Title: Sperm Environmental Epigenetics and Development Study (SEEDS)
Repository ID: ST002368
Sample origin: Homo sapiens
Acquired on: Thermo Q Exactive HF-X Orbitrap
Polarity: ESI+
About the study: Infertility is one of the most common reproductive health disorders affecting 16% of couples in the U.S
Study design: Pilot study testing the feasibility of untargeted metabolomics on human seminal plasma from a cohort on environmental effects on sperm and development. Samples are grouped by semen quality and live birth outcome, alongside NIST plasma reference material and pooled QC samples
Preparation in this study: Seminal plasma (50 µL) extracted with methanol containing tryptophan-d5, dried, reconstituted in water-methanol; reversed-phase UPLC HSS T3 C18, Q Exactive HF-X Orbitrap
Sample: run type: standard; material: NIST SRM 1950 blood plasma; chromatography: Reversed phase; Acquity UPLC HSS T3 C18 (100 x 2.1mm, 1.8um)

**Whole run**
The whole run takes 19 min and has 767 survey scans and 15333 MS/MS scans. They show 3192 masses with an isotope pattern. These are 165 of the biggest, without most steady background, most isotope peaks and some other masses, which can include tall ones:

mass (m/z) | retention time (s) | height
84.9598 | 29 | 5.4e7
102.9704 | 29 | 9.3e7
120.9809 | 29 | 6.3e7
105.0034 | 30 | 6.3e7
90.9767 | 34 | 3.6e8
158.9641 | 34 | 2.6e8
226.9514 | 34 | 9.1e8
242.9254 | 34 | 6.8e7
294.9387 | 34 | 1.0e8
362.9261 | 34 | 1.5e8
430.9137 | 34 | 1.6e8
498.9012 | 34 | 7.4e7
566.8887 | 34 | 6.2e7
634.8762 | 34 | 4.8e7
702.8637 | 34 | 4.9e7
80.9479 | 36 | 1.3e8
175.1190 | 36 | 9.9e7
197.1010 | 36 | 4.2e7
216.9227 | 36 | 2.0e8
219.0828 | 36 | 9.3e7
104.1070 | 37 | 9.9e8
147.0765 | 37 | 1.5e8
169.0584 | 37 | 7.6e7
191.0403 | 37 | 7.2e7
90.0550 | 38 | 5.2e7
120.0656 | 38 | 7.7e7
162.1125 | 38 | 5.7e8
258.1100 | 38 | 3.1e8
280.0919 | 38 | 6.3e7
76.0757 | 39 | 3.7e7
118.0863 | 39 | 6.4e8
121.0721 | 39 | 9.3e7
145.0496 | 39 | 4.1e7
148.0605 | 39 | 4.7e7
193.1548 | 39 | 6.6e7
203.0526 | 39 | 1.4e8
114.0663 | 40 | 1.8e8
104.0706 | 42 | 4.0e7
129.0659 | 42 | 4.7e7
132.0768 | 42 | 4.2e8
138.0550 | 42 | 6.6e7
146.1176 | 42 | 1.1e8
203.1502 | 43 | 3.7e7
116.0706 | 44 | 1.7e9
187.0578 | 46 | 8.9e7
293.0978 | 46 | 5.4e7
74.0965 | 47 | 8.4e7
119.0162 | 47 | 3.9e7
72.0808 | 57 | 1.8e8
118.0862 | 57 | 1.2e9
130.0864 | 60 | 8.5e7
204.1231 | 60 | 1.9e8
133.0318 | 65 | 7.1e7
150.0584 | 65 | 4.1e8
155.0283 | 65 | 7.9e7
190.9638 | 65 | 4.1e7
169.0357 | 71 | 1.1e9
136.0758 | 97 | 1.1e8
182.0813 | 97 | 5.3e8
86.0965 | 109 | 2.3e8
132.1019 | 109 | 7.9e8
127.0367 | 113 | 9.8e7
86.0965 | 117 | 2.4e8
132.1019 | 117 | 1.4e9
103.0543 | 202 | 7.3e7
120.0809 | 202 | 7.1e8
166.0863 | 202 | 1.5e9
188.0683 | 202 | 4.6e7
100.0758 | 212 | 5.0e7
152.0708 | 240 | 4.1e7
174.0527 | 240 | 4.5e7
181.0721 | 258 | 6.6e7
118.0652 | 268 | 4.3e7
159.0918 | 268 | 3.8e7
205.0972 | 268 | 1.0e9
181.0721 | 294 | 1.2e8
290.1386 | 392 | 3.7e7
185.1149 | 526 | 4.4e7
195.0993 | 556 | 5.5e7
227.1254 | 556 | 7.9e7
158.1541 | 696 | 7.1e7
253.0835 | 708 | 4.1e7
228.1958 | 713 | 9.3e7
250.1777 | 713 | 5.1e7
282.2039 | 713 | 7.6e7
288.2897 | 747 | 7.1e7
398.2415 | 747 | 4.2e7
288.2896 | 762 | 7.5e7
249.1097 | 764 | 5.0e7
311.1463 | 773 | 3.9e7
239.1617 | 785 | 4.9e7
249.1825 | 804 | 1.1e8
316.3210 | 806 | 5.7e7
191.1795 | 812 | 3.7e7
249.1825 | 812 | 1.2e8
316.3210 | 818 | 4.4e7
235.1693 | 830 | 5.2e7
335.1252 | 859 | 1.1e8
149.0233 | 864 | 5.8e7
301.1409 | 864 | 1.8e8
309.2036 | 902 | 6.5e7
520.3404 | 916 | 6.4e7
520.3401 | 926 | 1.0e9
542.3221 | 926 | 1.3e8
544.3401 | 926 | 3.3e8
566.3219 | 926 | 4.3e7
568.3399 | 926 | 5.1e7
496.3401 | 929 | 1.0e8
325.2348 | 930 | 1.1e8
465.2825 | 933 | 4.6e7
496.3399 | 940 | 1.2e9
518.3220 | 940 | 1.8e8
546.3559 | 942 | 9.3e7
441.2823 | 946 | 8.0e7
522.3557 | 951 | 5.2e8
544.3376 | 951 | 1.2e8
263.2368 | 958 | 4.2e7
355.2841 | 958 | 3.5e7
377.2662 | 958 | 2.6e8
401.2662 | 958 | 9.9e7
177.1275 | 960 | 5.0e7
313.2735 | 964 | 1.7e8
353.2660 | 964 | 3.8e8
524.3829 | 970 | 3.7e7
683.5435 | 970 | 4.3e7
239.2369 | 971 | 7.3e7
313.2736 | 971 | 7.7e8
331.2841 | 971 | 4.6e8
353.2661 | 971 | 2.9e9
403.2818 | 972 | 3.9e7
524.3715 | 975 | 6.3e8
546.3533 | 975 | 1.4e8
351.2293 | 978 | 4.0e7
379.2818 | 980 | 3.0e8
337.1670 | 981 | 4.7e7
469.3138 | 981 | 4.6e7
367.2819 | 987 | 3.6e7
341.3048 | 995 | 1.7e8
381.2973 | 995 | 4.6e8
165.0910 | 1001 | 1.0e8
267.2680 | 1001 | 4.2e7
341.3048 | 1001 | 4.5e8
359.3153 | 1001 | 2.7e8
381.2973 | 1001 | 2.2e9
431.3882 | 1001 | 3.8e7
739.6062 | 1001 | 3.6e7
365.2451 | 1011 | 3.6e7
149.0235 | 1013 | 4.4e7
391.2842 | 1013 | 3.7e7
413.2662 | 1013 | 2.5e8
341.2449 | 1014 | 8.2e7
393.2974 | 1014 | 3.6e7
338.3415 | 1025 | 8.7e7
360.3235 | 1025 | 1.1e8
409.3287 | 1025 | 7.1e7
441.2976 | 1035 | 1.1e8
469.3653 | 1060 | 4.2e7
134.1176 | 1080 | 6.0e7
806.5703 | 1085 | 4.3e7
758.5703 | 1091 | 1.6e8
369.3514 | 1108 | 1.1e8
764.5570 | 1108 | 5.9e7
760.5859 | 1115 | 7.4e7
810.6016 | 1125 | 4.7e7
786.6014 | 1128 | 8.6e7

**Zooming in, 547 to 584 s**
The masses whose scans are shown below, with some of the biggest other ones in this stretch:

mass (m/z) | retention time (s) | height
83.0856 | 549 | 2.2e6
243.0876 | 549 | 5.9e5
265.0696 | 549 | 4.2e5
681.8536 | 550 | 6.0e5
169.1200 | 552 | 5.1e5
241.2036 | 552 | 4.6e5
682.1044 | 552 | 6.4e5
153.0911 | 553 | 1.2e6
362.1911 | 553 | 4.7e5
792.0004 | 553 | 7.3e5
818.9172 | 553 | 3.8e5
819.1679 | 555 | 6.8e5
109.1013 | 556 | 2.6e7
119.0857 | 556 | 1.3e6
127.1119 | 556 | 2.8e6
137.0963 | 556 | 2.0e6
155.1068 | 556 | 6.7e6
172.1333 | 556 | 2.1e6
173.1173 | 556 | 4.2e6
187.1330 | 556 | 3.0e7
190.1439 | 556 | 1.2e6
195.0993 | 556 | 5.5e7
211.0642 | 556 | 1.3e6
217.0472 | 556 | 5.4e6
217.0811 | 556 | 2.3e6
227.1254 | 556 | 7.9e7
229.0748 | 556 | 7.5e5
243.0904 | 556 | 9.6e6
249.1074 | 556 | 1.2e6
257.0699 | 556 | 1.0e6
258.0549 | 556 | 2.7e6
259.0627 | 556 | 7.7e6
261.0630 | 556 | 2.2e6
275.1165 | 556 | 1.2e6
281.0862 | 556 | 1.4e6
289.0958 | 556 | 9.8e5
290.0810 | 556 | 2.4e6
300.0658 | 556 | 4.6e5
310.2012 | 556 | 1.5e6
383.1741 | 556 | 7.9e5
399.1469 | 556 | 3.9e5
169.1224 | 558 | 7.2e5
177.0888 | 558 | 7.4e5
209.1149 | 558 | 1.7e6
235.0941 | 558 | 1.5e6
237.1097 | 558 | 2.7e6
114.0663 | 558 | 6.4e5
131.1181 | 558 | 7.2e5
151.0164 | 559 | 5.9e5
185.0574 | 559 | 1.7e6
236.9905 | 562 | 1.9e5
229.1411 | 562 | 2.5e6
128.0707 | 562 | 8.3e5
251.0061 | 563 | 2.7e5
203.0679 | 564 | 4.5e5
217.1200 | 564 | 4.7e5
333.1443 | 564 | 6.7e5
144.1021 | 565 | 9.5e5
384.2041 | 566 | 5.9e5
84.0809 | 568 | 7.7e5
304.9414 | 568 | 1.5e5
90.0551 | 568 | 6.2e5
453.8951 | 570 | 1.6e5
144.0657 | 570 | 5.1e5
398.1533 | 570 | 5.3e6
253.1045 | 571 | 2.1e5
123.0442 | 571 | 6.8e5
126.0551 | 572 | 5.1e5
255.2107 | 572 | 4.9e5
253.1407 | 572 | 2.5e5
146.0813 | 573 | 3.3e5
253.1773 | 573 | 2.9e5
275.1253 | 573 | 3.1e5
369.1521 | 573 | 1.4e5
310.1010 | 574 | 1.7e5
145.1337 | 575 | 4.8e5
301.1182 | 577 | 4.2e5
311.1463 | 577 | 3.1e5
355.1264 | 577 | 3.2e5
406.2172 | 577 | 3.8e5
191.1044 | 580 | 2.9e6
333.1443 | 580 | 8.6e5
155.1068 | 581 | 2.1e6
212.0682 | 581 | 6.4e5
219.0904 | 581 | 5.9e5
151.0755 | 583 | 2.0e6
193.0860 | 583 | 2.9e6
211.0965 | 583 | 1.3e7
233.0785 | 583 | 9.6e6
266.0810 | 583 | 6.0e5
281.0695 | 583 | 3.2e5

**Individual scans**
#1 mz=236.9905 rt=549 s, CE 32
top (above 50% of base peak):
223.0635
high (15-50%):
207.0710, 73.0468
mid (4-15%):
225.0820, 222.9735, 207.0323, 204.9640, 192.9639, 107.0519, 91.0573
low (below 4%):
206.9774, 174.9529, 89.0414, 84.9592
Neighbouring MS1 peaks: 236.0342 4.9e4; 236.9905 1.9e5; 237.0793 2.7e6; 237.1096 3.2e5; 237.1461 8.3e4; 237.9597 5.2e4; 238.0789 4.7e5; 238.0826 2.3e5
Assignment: Likely siloxane background ion. Confidence 0.95. The spectrum may be mixed.

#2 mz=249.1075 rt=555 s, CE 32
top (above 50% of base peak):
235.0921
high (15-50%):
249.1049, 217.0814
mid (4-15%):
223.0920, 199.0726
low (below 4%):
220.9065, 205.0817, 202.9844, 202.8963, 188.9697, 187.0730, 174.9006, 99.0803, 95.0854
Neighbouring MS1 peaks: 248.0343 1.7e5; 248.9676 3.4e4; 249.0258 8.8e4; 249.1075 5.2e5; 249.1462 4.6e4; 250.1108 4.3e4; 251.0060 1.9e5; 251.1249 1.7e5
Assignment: Ion formula C8H14N6NaO2+; adduct and structure open. This ion alone may not settle the call. Confidence 0.94.
Annotated peaks:
249.1049 C8H14N6NaO2+ (precursor)
235.0921 C7H12N6NaO2+ (CH2 lost)
223.0920 C6H12N6NaO2+ (C2H2 lost)
217.0814 C7H10N6NaO+ (CH4O lost)

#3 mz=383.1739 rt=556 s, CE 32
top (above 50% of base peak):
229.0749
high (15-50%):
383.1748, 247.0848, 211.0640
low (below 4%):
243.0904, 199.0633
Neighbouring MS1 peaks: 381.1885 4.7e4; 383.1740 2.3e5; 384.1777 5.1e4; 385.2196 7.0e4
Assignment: No confident formula. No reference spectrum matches.

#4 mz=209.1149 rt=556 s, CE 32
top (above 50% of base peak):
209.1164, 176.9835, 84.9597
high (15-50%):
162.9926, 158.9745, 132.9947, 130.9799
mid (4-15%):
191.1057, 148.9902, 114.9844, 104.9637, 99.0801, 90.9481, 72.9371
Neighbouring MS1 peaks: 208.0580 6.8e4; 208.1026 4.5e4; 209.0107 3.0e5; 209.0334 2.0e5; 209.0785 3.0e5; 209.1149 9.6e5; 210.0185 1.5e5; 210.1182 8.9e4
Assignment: Ion formula C10H18NaO3+; adduct and structure open. This ion alone may not settle the call. Some main peaks are unassigned, so the spectrum may be mixed.

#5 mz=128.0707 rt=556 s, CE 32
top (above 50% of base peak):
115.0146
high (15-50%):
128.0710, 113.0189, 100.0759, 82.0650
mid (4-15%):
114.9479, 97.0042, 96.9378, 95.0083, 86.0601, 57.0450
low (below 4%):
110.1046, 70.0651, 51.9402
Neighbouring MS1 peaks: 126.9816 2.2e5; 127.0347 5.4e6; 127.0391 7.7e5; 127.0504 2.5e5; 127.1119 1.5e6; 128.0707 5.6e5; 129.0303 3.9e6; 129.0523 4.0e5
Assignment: Ion formula C6H10NO2+; adduct and structure open. This scan alone may not settle the call. Some main peaks are unassigned, so the spectrum may be mixed. The spectrum may be mixed.

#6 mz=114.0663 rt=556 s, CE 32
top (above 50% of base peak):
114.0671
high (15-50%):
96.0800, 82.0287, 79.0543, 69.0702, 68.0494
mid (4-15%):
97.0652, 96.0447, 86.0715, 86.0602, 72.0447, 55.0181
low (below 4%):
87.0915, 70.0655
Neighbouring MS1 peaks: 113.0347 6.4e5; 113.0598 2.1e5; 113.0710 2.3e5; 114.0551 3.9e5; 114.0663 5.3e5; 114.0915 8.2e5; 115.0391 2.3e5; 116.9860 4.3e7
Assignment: Ion formula C4H8N3O+; adduct and structure open. The spectrum may be mixed.

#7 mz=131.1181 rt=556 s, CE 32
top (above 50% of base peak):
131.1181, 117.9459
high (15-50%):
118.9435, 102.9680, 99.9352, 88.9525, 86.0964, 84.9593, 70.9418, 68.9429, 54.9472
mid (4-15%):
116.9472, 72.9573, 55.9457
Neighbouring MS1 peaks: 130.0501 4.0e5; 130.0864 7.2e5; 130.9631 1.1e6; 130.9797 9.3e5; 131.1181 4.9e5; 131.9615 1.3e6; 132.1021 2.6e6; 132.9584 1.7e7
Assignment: Likely inorganic or metal-containing ion. Confidence 0.80. The spectrum may be mixed.

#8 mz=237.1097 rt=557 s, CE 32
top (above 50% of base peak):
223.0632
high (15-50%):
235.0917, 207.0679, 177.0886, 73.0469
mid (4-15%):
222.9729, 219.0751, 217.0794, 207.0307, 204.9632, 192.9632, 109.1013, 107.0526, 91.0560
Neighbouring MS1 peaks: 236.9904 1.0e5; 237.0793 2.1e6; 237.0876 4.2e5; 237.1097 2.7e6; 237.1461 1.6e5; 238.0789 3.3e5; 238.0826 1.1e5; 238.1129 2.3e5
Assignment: Likely siloxane background ion. Confidence 0.95. The spectrum may be mixed.

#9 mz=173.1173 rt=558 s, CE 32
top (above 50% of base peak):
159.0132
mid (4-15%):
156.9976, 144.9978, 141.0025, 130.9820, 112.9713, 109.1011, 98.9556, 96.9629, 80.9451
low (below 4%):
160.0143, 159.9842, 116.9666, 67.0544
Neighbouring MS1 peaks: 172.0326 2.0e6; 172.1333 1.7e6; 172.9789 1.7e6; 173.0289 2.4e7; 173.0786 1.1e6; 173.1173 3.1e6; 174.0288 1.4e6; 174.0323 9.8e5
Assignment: Ion formula C9H17O3+; adduct and structure open. May be an in-source fragment. Some main peaks are unassigned, so the spectrum may be mixed. The spectrum may be mixed.

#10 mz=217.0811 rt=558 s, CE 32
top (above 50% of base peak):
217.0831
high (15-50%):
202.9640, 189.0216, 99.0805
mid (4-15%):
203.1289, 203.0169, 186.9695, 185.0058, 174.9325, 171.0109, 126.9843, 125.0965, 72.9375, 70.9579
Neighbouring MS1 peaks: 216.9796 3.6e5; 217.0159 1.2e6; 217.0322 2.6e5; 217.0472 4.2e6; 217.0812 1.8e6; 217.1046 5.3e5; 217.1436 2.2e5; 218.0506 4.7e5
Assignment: Comes out with scan 2, which has this ion among its fragments, so it may be a piece broken off in the ion source. Going by this scan only: No confident formula. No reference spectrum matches. The spectrum may be mixed.

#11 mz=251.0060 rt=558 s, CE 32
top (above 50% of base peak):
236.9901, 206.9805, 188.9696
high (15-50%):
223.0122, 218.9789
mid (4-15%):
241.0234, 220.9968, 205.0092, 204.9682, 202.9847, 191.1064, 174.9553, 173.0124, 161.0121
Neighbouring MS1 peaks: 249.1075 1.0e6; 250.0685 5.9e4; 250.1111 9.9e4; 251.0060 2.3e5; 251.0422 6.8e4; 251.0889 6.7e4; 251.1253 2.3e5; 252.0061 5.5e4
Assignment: Likely inorganic or metal-containing ion. This scan alone may not settle the call. Confidence 0.78. The spectrum may be mixed.

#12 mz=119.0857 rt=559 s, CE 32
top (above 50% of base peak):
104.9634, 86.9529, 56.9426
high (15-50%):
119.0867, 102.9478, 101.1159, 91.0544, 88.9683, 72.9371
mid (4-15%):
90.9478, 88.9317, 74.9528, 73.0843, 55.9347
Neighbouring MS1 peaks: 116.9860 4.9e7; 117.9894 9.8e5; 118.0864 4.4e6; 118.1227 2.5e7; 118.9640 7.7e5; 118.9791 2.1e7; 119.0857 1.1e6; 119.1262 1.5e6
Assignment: Likely inorganic or metal-containing ion. Confidence 0.80. The spectrum may be mixed.

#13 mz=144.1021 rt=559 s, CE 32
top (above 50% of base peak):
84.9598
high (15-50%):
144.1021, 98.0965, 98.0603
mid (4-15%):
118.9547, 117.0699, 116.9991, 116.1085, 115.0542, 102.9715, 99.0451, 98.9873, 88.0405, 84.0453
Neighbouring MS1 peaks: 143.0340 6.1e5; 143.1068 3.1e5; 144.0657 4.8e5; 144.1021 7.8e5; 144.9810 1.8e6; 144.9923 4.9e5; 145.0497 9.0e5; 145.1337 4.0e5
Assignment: Tentative composition C7H14NO2+. This spectrum alone may not be enough to confirm it. Some main peaks are unassigned, so the spectrum may be mixed. The spectrum may be mixed.

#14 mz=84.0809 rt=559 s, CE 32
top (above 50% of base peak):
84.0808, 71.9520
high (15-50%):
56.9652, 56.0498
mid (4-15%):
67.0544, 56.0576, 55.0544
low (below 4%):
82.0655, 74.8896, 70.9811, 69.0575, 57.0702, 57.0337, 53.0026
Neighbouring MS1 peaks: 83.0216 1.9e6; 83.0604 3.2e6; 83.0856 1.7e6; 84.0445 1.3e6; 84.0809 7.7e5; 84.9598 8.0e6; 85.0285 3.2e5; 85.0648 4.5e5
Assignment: Ion formula C5H10N+; adduct and structure open. The spectrum may be mixed.

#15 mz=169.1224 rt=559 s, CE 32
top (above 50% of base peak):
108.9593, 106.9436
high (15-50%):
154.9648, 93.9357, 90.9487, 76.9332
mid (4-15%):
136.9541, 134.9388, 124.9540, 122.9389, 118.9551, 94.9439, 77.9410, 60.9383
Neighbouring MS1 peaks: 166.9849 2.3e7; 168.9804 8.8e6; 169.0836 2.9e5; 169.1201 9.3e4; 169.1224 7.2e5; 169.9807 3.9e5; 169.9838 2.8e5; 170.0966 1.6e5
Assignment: C10H17O2+; most likely C10H16O2 as [M+H]+. No structure assigned. Some main peaks are unassigned, so the spectrum may be mixed. The spectrum may be mixed.

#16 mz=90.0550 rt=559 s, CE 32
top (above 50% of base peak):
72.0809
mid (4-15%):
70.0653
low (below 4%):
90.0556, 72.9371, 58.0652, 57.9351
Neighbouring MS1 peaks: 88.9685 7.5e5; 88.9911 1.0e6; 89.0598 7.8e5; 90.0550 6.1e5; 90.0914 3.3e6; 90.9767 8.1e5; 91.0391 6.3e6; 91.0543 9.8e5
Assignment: Tentative composition C3H8NO2+. Some main peaks are unassigned, so the spectrum may be mixed. The spectrum may be mixed.

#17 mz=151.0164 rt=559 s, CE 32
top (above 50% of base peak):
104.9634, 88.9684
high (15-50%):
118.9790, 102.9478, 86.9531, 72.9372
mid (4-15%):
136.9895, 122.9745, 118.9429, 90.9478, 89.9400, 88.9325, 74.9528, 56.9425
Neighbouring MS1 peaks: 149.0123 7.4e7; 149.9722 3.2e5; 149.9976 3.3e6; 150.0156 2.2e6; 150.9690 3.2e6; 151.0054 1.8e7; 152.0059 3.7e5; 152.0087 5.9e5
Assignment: Likely inorganic or metal-containing ion. Confidence 0.80. The spectrum may be mixed.

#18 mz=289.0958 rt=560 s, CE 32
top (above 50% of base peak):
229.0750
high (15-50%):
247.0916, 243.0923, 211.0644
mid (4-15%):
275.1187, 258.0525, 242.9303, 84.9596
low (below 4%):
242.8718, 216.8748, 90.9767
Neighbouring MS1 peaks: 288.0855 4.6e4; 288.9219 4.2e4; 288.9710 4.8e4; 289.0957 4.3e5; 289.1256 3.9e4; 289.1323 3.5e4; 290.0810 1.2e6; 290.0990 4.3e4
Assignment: Mass differences fit C2H4O2 to 229.0750. Candidate ion formulas, none certain: C9H23O6P2+, score 0.12. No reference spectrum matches.

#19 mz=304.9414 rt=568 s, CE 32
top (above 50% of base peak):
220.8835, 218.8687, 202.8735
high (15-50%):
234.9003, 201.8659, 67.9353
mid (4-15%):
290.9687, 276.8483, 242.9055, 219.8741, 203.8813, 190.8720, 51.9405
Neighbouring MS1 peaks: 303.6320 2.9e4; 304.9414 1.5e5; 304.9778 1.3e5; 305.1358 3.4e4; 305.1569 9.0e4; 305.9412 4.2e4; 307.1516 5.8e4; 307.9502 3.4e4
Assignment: Likely inorganic or metal-containing ion. Confidence 0.80. The spectrum may be mixed.

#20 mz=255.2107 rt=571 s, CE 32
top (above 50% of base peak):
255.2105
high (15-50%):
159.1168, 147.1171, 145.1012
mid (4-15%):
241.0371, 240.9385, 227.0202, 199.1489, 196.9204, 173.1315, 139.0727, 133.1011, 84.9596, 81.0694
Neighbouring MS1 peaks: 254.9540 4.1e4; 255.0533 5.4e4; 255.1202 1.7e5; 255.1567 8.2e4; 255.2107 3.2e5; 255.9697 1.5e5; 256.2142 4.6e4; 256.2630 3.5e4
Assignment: Ion formula C19H27+; adduct and structure open. Confidence 1.00. Likely class: Steroids and steroid derivatives.
Annotated peaks:
255.2105 C19H27+ (precursor)
199.1489 C15H19+ (C4H8 lost)
159.1168 C12H15+ (C7H12 lost)
147.1171 C11H15+
145.1012 C11H13+
133.1011 C10H13+
81.0694 C6H9+

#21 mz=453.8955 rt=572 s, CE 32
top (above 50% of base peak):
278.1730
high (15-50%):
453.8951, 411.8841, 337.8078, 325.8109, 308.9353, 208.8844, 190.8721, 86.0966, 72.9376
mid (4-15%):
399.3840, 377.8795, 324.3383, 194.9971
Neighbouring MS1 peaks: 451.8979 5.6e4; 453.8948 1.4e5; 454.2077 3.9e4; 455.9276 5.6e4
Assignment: Likely inorganic or metal-containing ion. This scan alone may not settle the call. Confidence 0.78.

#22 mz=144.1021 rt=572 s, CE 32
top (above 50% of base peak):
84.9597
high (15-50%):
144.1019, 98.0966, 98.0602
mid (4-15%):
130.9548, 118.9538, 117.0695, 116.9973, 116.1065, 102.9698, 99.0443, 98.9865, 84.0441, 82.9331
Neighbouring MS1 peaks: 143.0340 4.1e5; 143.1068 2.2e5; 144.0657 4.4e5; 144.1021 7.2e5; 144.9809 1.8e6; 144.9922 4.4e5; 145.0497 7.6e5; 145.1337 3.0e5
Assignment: Ion formula C7H14NO2+; adduct and structure open. Some main peaks are unassigned, so the spectrum may be mixed. The spectrum may be mixed.

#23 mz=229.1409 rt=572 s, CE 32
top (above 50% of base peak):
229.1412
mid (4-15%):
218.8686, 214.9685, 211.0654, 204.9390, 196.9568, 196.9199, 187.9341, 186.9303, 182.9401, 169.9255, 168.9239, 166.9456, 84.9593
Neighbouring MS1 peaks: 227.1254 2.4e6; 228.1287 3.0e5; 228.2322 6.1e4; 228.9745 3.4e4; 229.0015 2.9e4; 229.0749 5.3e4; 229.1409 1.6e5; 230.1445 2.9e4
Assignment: Likely inorganic or metal-containing ion. Confidence 0.80.

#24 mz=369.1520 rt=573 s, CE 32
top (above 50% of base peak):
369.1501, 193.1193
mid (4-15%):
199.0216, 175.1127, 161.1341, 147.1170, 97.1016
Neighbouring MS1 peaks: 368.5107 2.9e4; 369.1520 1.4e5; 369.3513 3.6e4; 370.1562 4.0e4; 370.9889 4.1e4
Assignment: C16H26NaO8+; most likely C16H26O8 as [M+Na]+. No structure assigned. Confidence 0.97.
Annotated peaks:
369.1501 C16H26NaO8+ (precursor)
199.0216 C6H8NaO6+
193.1193 C10H18NaO2+
175.1127 C12H15O+
147.1170 C11H15+
97.1016 C7H13+

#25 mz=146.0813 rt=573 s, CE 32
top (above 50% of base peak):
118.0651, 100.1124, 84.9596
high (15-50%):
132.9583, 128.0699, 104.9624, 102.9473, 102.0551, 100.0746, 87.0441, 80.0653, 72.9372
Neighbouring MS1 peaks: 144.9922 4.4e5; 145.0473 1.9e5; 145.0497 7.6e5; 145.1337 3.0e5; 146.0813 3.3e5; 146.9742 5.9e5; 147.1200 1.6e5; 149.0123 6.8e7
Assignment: Tentative composition C6H12NO3+. Some main peaks are unassigned, so the spectrum may be mixed. The spectrum may be mixed.

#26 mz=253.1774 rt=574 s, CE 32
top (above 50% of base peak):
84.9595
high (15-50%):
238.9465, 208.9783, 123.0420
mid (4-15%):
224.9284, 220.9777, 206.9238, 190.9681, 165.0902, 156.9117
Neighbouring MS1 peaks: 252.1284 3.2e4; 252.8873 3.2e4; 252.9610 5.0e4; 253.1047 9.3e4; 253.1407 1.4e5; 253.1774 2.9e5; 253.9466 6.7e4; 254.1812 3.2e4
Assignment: Tentative composition C19H23+. What was isolated is the M+2 isotope of that ion. The spectrum may be mixed.

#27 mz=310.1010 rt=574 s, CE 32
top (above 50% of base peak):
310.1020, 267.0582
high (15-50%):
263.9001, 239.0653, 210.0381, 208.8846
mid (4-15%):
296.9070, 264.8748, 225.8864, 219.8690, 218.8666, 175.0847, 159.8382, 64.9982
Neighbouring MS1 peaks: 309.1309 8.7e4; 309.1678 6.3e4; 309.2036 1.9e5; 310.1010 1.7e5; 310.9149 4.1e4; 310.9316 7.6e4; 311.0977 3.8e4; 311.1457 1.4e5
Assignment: Candidate ion formulas, none certain: C17H16N3OS+, score 0.12. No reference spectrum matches.

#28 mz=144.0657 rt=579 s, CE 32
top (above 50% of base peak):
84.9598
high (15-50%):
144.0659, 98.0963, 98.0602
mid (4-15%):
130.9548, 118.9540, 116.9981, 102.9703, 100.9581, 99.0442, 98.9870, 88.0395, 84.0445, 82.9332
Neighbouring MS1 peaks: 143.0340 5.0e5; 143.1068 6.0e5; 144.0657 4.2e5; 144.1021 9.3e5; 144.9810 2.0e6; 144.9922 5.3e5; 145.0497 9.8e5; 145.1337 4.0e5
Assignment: Tentative composition C6H10NO3+. This spectrum alone may not be enough to confirm it. Some main peaks are unassigned, so the spectrum may be mixed. The spectrum may be mixed.

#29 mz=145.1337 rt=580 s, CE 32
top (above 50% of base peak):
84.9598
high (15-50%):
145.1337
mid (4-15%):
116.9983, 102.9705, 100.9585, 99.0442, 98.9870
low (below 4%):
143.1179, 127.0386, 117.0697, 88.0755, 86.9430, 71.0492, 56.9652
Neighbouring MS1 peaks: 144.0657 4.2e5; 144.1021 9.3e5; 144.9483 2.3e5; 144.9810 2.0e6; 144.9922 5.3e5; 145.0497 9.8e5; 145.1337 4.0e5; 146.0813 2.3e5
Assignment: Tentative composition C7H17N2O+. Some main peaks are unassigned, so the spectrum may be mixed. The spectrum may be mixed.

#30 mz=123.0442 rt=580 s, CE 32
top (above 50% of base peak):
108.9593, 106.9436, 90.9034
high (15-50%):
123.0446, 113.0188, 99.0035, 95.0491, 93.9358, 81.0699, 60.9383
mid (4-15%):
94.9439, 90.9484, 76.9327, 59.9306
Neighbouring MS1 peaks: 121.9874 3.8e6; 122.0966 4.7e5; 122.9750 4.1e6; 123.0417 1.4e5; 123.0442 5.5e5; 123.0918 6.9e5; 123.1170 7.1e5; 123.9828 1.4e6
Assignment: Tentative composition C7H7O2+. This spectrum alone may not be enough to confirm it. Some main peaks are unassigned, so the spectrum may be mixed. The spectrum may be mixed.

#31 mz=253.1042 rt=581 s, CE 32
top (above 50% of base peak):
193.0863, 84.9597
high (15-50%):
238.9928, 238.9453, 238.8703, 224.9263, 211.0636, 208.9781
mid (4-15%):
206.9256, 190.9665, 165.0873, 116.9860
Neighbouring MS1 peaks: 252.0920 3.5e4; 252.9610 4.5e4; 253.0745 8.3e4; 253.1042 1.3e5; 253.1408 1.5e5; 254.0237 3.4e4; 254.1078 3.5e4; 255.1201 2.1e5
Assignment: Likely inorganic or metal-containing ion. Confidence 0.80. The spectrum may be mixed.

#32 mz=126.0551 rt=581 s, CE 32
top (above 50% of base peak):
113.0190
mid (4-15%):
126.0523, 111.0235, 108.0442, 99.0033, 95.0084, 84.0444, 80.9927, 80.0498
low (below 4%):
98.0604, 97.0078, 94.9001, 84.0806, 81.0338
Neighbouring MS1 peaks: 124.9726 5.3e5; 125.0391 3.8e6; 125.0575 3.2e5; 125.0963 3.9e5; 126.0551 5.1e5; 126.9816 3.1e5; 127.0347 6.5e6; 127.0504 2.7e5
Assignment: Tentative composition C6H8NO2+. Some main peaks are unassigned, so the spectrum may be mixed. The spectrum may be mixed.

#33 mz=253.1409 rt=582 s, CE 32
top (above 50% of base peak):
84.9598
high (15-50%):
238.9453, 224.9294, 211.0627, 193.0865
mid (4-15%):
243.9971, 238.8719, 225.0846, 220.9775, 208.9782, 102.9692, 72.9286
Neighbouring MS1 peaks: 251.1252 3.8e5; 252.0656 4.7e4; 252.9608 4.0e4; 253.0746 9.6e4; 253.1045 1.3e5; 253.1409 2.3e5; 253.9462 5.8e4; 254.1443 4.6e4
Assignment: Likely inorganic or metal-containing ion. This scan alone may not settle the call. Confidence 0.78. The spectrum may be mixed.

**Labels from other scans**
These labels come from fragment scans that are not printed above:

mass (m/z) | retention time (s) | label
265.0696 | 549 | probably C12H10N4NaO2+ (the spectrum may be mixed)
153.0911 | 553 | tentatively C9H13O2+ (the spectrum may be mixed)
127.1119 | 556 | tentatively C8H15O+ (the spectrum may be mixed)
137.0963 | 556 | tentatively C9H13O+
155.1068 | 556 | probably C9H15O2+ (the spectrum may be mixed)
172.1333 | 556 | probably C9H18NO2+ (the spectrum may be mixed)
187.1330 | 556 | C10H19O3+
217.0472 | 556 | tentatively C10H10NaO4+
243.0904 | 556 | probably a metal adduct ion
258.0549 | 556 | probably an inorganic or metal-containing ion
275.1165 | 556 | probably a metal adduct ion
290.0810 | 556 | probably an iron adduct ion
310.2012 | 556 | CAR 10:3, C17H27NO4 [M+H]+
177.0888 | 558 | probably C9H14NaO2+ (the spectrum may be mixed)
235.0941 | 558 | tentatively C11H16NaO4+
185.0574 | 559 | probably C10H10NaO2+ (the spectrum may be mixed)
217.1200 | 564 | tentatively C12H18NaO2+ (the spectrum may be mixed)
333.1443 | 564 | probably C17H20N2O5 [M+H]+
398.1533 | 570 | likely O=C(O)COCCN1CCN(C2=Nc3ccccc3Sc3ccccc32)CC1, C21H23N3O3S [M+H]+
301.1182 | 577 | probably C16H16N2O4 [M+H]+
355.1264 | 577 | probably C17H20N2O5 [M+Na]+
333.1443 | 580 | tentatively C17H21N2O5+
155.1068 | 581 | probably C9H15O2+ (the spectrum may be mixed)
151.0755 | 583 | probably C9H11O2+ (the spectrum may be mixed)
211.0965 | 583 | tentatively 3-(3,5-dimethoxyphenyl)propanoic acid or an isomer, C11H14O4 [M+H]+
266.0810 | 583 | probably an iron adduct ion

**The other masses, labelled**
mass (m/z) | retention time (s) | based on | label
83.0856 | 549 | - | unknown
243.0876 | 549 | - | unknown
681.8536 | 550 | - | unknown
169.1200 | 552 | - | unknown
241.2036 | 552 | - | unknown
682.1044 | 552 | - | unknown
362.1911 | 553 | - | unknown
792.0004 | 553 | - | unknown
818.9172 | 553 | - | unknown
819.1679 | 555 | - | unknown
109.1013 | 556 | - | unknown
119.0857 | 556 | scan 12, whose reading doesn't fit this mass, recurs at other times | unknown (perhaps background, or a peak's tail)
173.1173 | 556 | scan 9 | probably C9H17O3+ (the spectrum may be mixed), which with 195.0993, 190.1439 and 217.0811 fits [M+H]+ of C9H16O3
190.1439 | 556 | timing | probably [M+NH4]+ of the molecule that gives 173.1173 (C9H16O3)
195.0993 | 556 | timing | probably [M+Na]+ of the molecule that gives 173.1173 (C9H16O3)
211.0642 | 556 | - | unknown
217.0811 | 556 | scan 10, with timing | probably [M+2Na-H]+ of the molecule that gives 173.1173 (C9H16O3)
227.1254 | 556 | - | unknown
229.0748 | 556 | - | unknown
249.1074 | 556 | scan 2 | probably C8H14N6NaO2+
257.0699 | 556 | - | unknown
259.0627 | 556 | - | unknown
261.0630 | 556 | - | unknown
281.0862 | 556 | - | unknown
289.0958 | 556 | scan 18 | unknown
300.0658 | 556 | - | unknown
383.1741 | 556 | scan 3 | unknown
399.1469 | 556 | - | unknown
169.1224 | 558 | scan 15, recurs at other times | probably C10H16O2 [M+H]+ (the spectrum may be mixed) (perhaps background, or a peak's tail)
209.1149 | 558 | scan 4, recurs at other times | probably C10H18NaO3+ (the spectrum may be mixed) (perhaps background, or a peak's tail)
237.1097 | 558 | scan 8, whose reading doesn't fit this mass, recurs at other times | unknown (perhaps background, or a peak's tail)
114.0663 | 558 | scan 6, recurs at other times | probably C4H8N3O+ (the spectrum may be mixed) (perhaps background, or a peak's tail)
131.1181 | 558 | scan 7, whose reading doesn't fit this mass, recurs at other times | unknown (perhaps background, or a peak's tail)
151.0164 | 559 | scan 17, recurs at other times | probably an inorganic or metal-containing ion (perhaps background, or a peak's tail)
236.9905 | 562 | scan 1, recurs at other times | probably a siloxane background ion (perhaps background, or a peak's tail)
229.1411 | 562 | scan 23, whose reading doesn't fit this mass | unknown
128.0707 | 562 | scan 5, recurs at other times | probably C6H10NO2+ (the spectrum may be mixed) (perhaps background, or a peak's tail)
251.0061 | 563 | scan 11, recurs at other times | probably an inorganic or metal-containing ion (perhaps background, or a peak's tail)
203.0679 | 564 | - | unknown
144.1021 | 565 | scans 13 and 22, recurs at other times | tentatively C7H14NO2+ (the spectrum may be mixed) (perhaps background, or a peak's tail)
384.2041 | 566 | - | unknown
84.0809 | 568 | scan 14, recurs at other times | probably C5H10N+ (the spectrum may be mixed) (perhaps background, or a peak's tail)
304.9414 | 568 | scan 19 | probably an inorganic or metal-containing ion
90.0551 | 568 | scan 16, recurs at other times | tentatively C3H8NO2+ (the spectrum may be mixed) (perhaps background, or a peak's tail)
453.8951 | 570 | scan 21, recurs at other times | probably an inorganic or metal-containing ion (perhaps background, or a peak's tail)
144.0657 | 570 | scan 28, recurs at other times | tentatively C6H10NO3+ (the spectrum may be mixed) (perhaps background, or a peak's tail)
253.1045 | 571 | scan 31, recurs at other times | probably an inorganic or metal-containing ion (perhaps background, or a peak's tail)
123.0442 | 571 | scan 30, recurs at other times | tentatively C7H7O2+ (the spectrum may be mixed) (perhaps background, or a peak's tail)
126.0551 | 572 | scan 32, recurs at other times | tentatively C6H8NO2+ (the spectrum may be mixed) (perhaps background, or a peak's tail)
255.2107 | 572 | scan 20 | C19H27+
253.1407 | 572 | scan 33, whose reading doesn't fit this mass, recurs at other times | unknown (perhaps background, or a peak's tail)
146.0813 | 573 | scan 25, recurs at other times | tentatively C6H12NO3+ (the spectrum may be mixed) (perhaps background, or a peak's tail)
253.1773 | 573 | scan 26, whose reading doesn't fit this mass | unknown
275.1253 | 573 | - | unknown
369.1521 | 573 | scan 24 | probably C16H26O8 [M+Na]+
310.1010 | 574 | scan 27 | unknown
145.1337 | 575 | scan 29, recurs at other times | tentatively C7H17N2O+ (the spectrum may be mixed) (perhaps background, or a peak's tail)
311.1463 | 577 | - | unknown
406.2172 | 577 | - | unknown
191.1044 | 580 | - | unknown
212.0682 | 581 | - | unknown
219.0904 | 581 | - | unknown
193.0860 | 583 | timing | probably [M+H-H2O]+ of the molecule that gives 211.0965 (tentatively 3-(3,5-dimethoxyphenyl)propanoic acid or an isomer)
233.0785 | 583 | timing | probably [M+Na]+ of the molecule that gives 211.0965 (tentatively 3-(3,5-dimethoxyphenyl)propanoic acid or an isomer)
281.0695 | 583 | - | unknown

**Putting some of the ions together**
- At 556 s, 4 masses probably come from one molecule, C9H16O3: 173.1173 [M+H]+, 195.0993 [M+Na]+, 190.1439 [M+NH4]+ and 217.0811 [M+2Na-H]+.
- At 583 s, 3 masses probably come from one molecule, tentatively 3-(3,5-dimethoxyphenyl)propanoic acid or an isomer (C11H14O4): 211.0965 [M+H]+, 233.0785 [M+Na]+ and 193.0860 [M+H-H2O]+.